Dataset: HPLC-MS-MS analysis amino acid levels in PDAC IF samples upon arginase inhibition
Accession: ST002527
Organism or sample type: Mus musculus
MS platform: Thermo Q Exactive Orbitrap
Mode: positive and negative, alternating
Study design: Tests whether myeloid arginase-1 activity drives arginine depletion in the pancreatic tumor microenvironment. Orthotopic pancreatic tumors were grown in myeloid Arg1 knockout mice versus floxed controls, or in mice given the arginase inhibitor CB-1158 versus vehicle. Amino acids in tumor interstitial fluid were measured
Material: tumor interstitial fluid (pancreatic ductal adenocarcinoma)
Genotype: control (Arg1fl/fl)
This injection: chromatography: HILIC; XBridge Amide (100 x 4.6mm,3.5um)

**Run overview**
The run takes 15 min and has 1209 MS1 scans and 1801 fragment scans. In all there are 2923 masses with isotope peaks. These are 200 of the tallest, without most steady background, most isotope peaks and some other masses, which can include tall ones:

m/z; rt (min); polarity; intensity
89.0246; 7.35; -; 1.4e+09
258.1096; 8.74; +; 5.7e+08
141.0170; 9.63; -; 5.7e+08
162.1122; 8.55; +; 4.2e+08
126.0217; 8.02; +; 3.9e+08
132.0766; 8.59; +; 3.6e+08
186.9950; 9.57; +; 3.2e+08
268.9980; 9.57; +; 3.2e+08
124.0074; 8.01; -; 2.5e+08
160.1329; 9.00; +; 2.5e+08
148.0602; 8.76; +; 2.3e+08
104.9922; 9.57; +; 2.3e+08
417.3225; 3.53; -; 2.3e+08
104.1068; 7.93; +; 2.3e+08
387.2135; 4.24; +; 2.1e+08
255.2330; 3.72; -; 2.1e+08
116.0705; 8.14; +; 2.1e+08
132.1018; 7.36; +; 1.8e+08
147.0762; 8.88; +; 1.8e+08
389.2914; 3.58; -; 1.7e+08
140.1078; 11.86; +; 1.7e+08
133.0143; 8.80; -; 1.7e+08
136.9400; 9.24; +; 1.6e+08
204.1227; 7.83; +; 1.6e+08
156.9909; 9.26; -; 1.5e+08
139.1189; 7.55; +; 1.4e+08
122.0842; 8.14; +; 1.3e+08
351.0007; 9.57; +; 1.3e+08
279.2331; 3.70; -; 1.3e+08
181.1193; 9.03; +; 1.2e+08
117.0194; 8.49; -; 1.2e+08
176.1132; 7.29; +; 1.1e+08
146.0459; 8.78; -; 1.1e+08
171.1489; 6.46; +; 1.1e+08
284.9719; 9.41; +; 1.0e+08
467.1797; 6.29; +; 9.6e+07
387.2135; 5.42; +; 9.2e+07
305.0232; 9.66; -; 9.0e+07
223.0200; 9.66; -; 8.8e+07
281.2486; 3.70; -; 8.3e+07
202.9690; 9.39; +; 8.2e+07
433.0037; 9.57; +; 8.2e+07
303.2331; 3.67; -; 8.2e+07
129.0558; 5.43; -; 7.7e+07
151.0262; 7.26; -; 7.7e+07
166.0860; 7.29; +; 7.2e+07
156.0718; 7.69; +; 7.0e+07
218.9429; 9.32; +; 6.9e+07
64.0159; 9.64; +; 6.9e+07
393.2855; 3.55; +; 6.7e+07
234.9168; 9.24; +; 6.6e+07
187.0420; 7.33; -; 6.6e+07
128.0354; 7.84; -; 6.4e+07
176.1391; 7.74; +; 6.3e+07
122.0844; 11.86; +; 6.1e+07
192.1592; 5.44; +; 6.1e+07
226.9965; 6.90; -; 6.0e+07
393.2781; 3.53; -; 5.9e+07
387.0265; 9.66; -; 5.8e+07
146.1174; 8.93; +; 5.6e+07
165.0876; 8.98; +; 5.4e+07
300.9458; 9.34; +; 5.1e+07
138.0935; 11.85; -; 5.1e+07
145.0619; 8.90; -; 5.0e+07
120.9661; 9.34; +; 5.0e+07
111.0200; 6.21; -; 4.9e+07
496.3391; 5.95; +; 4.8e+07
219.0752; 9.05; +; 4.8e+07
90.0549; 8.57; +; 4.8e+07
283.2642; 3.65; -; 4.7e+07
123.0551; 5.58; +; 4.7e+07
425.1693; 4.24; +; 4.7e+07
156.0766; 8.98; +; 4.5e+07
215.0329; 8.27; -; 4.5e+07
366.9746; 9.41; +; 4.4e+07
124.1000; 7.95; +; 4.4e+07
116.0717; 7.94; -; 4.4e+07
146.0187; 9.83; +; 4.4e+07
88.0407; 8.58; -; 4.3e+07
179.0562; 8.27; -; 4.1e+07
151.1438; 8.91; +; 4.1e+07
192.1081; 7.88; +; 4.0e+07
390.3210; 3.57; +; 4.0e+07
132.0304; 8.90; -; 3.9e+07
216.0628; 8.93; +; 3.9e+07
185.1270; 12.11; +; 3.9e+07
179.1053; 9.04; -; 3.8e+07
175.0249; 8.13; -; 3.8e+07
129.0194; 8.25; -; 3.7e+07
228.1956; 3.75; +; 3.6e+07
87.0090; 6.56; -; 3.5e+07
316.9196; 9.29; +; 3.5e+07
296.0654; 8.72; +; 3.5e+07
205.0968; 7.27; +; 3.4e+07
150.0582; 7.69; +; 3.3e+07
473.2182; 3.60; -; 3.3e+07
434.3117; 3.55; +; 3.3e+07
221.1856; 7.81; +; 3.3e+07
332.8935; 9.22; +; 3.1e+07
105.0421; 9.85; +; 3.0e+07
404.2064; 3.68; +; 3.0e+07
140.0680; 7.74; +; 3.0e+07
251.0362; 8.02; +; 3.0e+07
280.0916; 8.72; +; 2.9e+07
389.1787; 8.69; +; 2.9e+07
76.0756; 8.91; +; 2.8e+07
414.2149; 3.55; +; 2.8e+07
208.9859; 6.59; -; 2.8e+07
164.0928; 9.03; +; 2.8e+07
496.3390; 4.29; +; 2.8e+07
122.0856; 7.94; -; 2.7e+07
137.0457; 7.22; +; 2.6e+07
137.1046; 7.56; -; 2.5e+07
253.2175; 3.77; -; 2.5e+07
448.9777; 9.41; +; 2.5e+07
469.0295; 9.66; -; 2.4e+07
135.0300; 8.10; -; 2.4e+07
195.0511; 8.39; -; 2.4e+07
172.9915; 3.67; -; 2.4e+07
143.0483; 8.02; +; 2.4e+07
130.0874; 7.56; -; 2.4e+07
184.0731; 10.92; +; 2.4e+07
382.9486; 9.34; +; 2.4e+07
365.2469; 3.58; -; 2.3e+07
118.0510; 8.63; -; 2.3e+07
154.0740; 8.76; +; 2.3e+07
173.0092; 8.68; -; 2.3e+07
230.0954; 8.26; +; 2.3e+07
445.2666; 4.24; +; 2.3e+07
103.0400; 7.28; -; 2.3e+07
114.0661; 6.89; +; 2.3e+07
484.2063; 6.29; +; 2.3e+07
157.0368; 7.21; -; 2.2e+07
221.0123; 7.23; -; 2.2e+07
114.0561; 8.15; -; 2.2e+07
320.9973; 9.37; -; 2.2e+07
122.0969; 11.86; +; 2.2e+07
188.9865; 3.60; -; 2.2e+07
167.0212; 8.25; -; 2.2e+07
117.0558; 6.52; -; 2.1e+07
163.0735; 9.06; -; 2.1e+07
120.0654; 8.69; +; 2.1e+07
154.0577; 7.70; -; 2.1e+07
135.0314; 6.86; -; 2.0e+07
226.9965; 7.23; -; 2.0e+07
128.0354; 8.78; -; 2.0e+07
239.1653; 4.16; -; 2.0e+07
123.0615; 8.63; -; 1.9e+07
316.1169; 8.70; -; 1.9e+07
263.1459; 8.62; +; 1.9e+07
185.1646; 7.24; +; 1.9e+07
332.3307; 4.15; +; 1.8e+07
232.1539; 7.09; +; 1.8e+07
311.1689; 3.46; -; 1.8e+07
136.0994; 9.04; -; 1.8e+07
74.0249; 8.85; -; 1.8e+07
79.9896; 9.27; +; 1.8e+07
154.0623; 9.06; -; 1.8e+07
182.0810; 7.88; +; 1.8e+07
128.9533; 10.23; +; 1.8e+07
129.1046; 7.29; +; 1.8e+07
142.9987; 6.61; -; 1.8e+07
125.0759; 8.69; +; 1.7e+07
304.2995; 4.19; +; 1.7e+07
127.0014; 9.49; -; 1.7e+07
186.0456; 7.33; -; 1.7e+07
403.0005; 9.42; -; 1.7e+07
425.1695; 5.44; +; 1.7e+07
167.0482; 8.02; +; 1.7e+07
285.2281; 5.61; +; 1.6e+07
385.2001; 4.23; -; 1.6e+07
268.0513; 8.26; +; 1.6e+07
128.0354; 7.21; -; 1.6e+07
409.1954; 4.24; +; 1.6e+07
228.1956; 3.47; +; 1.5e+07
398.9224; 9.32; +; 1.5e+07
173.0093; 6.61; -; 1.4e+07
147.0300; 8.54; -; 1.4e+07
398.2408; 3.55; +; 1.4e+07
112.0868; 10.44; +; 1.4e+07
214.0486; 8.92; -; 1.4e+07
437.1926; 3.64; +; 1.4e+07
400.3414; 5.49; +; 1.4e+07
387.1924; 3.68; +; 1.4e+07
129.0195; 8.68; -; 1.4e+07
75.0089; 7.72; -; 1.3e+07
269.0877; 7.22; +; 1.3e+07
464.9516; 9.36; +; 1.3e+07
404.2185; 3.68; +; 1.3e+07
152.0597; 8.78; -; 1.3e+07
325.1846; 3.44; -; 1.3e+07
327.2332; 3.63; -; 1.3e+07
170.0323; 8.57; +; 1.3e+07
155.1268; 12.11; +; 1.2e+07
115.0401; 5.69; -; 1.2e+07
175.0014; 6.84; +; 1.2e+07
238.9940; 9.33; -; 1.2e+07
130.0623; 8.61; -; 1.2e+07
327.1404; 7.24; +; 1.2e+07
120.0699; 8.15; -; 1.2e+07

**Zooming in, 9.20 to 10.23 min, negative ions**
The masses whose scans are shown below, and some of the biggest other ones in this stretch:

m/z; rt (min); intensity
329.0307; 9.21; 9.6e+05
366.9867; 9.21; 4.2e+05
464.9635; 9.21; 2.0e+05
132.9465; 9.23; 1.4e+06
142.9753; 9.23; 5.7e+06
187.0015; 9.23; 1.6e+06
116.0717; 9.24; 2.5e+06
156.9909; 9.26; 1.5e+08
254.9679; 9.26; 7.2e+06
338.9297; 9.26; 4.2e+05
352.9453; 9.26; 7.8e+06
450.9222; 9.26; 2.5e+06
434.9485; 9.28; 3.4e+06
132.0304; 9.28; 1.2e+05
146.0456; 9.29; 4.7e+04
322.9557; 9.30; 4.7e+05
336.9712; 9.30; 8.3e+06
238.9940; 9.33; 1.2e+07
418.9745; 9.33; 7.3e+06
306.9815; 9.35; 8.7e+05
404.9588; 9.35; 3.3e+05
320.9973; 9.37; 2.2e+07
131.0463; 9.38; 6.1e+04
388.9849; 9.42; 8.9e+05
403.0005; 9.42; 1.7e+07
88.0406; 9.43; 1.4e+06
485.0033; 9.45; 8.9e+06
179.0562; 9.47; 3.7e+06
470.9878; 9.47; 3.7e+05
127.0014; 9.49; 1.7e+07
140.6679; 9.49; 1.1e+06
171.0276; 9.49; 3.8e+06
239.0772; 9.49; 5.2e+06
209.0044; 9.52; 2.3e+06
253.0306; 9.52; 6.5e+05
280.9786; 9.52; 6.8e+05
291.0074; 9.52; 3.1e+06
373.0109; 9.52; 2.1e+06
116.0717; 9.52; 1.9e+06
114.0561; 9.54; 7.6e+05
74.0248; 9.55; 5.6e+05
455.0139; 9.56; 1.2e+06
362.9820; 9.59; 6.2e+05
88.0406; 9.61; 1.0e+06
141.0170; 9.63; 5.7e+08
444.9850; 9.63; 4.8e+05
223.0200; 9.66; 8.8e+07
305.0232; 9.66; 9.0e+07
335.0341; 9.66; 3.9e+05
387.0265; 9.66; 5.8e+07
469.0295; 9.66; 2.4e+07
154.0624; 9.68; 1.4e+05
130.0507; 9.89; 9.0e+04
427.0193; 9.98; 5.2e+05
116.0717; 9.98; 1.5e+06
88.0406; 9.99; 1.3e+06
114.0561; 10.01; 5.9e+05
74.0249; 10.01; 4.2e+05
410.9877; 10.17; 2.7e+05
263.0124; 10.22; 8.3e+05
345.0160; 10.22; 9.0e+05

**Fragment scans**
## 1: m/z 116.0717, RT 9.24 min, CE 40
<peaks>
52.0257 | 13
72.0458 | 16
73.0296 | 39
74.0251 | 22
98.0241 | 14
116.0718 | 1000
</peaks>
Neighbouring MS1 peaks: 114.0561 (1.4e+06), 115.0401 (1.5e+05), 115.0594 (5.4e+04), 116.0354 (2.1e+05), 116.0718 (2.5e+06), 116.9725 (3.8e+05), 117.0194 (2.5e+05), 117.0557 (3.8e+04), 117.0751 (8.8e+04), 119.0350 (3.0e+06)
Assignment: Peaks explained: 74.0251 C2H4NO2-, 73.0296 C3H5O2-, 72.0458 C3H6NO-. Composition C5H10NO2-; not identified further. Likely class: Carboxylic acids and derivatives.

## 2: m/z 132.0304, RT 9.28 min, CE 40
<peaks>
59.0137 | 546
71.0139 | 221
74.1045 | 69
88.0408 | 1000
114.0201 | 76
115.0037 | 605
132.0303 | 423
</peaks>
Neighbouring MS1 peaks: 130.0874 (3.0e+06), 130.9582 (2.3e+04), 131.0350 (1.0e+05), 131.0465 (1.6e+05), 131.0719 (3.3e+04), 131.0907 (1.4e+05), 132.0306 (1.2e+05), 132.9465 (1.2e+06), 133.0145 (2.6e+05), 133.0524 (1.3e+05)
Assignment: Assigned ions: 115.0037 C4H3O4-, 88.0408 C3H6NO2-, 59.0137 C2H3O2-. C4H7NO4, seen as [M-H]-; assigned to Aspartic acid, NC(CC(=O)O)C(=O)O.
Possible structures for C4H7NO4 [M-H]- (probability):
  Aspartic acid, NC(CC(=O)O)C(=O)O 0.93
  something else 0.07

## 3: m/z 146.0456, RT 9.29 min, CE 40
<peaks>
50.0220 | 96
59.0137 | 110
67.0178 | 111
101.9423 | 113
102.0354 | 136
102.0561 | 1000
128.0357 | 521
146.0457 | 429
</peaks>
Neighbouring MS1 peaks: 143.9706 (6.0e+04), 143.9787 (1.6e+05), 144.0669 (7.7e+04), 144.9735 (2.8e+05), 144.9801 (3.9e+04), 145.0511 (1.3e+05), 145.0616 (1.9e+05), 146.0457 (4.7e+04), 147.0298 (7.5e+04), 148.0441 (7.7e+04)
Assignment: Fragment formulas: 128.0357 C5H6NO3-, 102.0561 C4H8NO2-, 59.0137 C2H3O2-. Composition C5H8NO4-; not identified further. Likely class: Carboxylic acids and derivatives.

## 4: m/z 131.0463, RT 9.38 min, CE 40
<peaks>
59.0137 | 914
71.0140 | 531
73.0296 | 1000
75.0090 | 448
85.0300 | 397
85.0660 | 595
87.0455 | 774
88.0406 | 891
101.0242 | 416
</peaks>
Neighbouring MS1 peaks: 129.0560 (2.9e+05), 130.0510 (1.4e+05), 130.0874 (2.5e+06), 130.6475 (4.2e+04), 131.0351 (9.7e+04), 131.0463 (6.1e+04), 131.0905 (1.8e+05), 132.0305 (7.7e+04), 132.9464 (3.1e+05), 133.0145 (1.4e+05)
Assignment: Assigned product ions: 88.0406 C3H6NO2-, 73.0296 C3H5O2-, 71.0140 C3H3O2-, 59.0137 C2H3O2-. Ion C4H7N2O3-, likely [M-H]- of C4H8N2O3; structure open. Likely class: Carboxylic acids and derivatives.

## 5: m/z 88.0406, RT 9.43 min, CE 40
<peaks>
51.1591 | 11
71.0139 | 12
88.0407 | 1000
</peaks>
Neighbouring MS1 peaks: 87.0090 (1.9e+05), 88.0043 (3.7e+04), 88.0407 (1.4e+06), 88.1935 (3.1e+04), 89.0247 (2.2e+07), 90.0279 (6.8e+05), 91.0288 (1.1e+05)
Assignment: Composition C3H6NO2-; not identified further. May be an in-source fragment.

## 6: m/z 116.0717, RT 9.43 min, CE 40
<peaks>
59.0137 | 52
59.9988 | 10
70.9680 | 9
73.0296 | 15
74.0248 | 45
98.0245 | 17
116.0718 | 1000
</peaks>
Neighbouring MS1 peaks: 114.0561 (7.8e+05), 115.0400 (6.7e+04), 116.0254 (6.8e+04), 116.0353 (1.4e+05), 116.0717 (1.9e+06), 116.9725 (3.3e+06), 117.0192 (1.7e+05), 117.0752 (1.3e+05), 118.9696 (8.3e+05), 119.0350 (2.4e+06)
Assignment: Composition C5H10NO2-; not identified further. Likely class: Carboxylic acids and derivatives.

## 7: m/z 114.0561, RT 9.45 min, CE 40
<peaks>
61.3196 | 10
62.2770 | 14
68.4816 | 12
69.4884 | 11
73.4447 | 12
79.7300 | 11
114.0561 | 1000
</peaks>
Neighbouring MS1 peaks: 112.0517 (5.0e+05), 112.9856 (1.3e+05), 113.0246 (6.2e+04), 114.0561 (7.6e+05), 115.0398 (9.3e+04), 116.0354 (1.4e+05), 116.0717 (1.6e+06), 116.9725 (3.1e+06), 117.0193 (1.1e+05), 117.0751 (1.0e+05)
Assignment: Composition C5H8NO2-; not identified further. This scan alone may not settle the call.

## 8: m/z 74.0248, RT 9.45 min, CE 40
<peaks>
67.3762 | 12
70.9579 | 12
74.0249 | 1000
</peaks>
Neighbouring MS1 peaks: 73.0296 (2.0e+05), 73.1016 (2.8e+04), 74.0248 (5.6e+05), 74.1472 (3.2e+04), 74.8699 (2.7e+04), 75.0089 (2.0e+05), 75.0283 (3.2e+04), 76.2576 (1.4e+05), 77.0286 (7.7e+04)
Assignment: Composition C2H4NO2-; not identified further. May be an in-source fragment.

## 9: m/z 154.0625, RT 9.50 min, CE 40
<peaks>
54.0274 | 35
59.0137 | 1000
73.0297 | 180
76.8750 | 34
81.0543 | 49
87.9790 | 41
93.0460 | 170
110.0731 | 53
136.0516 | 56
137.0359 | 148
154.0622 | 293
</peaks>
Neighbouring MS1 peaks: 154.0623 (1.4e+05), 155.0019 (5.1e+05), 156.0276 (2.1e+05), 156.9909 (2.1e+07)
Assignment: Fragments: 73.0297 C3H5O2-, 59.0137 C2H3O2-. Composition C6H8N3O2-; not identified further. Likely class: Carboxylic acids and derivatives.

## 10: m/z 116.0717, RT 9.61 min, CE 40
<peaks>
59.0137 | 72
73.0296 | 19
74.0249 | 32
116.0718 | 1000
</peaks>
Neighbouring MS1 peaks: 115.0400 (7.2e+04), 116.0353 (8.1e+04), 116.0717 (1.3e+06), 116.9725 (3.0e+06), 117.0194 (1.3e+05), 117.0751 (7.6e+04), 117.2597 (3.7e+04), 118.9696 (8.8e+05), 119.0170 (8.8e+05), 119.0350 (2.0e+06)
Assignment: Assigned product ions: 74.0249 C2H4NO2-, 73.0296 C3H5O2-, 59.0137 C2H3O2-. Composition C5H10NO2-; not identified further. Likely class: Carboxylic acids and derivatives.

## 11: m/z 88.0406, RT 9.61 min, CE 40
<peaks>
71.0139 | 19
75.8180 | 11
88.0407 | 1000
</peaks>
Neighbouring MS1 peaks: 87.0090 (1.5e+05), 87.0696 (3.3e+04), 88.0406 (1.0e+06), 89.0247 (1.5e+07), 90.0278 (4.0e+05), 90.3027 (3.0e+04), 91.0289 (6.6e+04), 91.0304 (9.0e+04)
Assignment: Composition C3H6NO2-; not identified further. May be an in-source fragment.

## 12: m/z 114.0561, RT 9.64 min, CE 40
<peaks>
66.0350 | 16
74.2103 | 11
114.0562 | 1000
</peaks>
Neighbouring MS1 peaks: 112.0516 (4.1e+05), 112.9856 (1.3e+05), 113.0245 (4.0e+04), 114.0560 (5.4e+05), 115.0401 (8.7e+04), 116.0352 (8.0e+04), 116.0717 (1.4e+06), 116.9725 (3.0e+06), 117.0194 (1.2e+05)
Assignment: Ion C5H8NO2-, likely [M-H]- of C5H9NO2; structure open. This scan alone may not settle the call.

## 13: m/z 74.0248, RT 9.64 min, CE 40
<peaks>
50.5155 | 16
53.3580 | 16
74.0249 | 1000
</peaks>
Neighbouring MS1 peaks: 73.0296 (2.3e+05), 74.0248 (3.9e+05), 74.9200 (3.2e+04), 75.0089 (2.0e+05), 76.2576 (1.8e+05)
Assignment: Composition C2H4NO2-; not identified further. May be an in-source fragment.

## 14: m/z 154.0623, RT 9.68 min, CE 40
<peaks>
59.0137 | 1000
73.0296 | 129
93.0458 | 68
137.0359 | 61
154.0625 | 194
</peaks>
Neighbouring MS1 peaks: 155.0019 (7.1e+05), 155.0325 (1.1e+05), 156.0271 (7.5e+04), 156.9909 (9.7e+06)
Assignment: Composition C6H8N3O2-; not identified further. Likely class: Carboxylic acids and derivatives.

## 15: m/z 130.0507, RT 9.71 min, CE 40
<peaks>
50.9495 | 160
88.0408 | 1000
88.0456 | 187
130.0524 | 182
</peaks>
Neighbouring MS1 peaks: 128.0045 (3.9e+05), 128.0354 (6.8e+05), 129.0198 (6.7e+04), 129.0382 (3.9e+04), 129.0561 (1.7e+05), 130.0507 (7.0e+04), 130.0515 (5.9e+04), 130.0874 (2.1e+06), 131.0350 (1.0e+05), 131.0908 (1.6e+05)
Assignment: Composition C5H8NO3-; not identified further.

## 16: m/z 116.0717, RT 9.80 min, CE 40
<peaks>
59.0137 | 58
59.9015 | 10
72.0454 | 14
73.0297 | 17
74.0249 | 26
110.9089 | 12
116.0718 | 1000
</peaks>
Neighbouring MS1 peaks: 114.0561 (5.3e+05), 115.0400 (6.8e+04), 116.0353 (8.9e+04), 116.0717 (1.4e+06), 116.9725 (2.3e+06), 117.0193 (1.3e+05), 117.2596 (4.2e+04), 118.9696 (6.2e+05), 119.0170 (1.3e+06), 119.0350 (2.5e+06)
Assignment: Assigned ions: 74.0249 C2H4NO2-, 73.0297 C3H5O2-, 72.0454 C3H6NO-, 59.0137 C2H3O2-. Composition C5H10NO2-; not identified further. Likely class: Carboxylic acids and derivatives.

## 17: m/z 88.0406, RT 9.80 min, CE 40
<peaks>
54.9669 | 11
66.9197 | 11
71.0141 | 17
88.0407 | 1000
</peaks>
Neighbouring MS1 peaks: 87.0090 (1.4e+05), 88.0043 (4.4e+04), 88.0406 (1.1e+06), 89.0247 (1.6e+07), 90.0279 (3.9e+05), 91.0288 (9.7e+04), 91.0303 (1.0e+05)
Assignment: Best ion formula, uncertain: C3H6NO2-.

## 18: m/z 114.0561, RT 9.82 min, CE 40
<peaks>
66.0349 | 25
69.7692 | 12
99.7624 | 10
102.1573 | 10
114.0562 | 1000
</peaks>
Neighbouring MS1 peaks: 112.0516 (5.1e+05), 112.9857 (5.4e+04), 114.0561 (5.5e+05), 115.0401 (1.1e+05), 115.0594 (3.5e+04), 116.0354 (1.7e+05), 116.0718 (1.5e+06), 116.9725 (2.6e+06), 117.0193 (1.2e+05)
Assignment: Composition C5H8NO2-; not identified further. This scan alone may not settle the call.

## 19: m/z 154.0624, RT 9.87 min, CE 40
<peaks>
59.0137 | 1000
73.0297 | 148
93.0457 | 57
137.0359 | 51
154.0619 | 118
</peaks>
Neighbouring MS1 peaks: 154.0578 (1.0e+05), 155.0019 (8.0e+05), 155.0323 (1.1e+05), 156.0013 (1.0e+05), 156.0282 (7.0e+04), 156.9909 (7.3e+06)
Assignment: Composition C6H8N3O2-; not identified further. Likely class: Carboxylic acids and derivatives.

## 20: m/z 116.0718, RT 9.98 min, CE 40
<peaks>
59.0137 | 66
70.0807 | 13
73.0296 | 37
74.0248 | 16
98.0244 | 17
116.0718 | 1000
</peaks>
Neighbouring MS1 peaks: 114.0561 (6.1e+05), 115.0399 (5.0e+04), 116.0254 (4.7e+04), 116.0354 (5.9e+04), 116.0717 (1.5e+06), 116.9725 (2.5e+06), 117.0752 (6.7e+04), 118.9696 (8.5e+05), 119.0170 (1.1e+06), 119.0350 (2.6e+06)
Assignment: Assigned product ions: 74.0248 C2H4NO2-, 73.0296 C3H5O2-, 59.0137 C2H3O2-. Composition C5H10NO2-; not identified further. Likely class: Carboxylic acids and derivatives.

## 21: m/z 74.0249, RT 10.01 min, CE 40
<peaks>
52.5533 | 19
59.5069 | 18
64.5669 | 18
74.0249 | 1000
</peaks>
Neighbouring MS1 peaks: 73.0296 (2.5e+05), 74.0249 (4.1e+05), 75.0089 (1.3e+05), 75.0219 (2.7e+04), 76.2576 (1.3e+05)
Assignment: Composition C2H4NO2-; not identified further. May be an in-source fragment.

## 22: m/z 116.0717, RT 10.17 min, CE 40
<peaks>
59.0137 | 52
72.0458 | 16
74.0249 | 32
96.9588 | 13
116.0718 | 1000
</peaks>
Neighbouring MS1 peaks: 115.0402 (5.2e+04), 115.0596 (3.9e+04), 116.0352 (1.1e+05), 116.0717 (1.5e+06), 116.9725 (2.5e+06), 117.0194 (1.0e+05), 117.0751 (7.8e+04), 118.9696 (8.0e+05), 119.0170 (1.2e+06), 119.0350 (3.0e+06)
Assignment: Fragments: 74.0249 C2H4NO2-, 72.0458 C3H6NO-, 59.0137 C2H3O2-. Composition C5H10NO2-; not identified further. Likely class: Carboxylic acids and derivatives.

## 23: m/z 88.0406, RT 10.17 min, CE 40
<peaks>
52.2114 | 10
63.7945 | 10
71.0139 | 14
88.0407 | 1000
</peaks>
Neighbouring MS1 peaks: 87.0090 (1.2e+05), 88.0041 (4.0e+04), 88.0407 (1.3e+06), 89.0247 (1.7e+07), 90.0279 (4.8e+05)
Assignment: Composition C3H6NO2-; not identified further. This scan alone may not settle the call.

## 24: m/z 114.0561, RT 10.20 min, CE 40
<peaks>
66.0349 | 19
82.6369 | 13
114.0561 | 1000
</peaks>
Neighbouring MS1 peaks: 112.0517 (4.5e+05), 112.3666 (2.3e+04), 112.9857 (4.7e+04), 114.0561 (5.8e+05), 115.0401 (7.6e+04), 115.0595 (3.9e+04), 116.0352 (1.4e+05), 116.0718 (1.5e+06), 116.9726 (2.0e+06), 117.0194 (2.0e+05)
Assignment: Ion C5H8NO2-, likely [M-H]- of C5H9NO2; structure open. This scan alone may not settle the call.
Possible structures for C5H9NO2 [M-H]- (probability):
  N-Allylglycine, C=CCNCC(=O)O 0.05
  norcoronamic acid, CC1CC1(N)C(=O)O 0.03
  Pleurocybellaziridin, CC1(C)NC1C(=O)O 0.03
  something else 0.89

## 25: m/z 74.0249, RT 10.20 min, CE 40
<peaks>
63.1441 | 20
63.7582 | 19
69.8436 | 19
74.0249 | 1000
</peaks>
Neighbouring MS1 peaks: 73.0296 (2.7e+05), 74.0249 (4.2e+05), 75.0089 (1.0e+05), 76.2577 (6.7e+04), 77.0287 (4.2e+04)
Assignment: Composition C2H4NO2-; not identified further. May be an in-source fragment.

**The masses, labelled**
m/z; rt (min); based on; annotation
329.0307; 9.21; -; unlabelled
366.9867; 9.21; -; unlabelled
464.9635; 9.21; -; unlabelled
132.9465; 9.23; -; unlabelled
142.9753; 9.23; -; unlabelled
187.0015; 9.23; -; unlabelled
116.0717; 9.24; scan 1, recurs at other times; C5H10NO2- (perhaps background, or a peak's tail)
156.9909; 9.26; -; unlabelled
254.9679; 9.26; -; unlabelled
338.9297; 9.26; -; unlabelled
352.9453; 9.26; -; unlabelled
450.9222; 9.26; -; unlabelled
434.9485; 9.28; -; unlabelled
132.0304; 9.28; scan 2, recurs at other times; Aspartic acid, C4H7NO4 [M-H]- (perhaps background, or a peak's tail)
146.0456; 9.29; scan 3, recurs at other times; C5H8NO4- (perhaps background, or a peak's tail)
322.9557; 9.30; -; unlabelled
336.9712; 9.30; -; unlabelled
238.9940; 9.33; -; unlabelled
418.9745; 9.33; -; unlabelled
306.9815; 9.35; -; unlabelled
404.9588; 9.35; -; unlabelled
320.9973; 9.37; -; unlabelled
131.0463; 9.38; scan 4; probably C4H8N2O3 [M-H]-
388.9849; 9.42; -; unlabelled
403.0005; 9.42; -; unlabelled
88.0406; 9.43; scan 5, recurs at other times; probably C3H6NO2- (perhaps background, or a peak's tail)
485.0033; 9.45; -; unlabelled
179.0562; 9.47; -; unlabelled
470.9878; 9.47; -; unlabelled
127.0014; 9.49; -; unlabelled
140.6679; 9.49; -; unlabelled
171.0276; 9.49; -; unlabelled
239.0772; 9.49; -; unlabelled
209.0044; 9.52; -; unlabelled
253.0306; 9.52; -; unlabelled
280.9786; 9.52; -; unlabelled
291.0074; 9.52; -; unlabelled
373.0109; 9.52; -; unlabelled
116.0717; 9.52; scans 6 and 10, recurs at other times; C5H10NO2- (perhaps background, or a peak's tail)
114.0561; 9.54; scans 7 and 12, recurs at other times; probably C5H9NO2 [M-H]- (perhaps background, or a peak's tail)
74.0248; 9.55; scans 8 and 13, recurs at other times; probably C2H4NO2- (perhaps background, or a peak's tail)
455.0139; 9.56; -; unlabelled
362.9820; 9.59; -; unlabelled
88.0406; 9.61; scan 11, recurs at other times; probably C3H6NO2- (perhaps background, or a peak's tail)
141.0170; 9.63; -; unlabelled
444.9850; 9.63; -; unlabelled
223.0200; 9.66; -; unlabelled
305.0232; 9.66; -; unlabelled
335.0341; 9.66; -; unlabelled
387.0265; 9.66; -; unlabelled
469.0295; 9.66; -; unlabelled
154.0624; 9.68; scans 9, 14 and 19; C6H8N3O2-
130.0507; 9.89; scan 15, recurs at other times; C5H8NO3- (perhaps background, or a peak's tail)
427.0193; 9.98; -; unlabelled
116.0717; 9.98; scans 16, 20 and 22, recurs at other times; C5H10NO2- (perhaps background, or a peak's tail)
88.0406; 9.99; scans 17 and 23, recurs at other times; tentatively C3H6NO2- (perhaps background, or a peak's tail)
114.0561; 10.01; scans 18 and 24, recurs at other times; probably C5H9NO2 [M-H]- (perhaps background, or a peak's tail)
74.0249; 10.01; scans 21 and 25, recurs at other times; probably C2H4NO2- (perhaps background, or a peak's tail)
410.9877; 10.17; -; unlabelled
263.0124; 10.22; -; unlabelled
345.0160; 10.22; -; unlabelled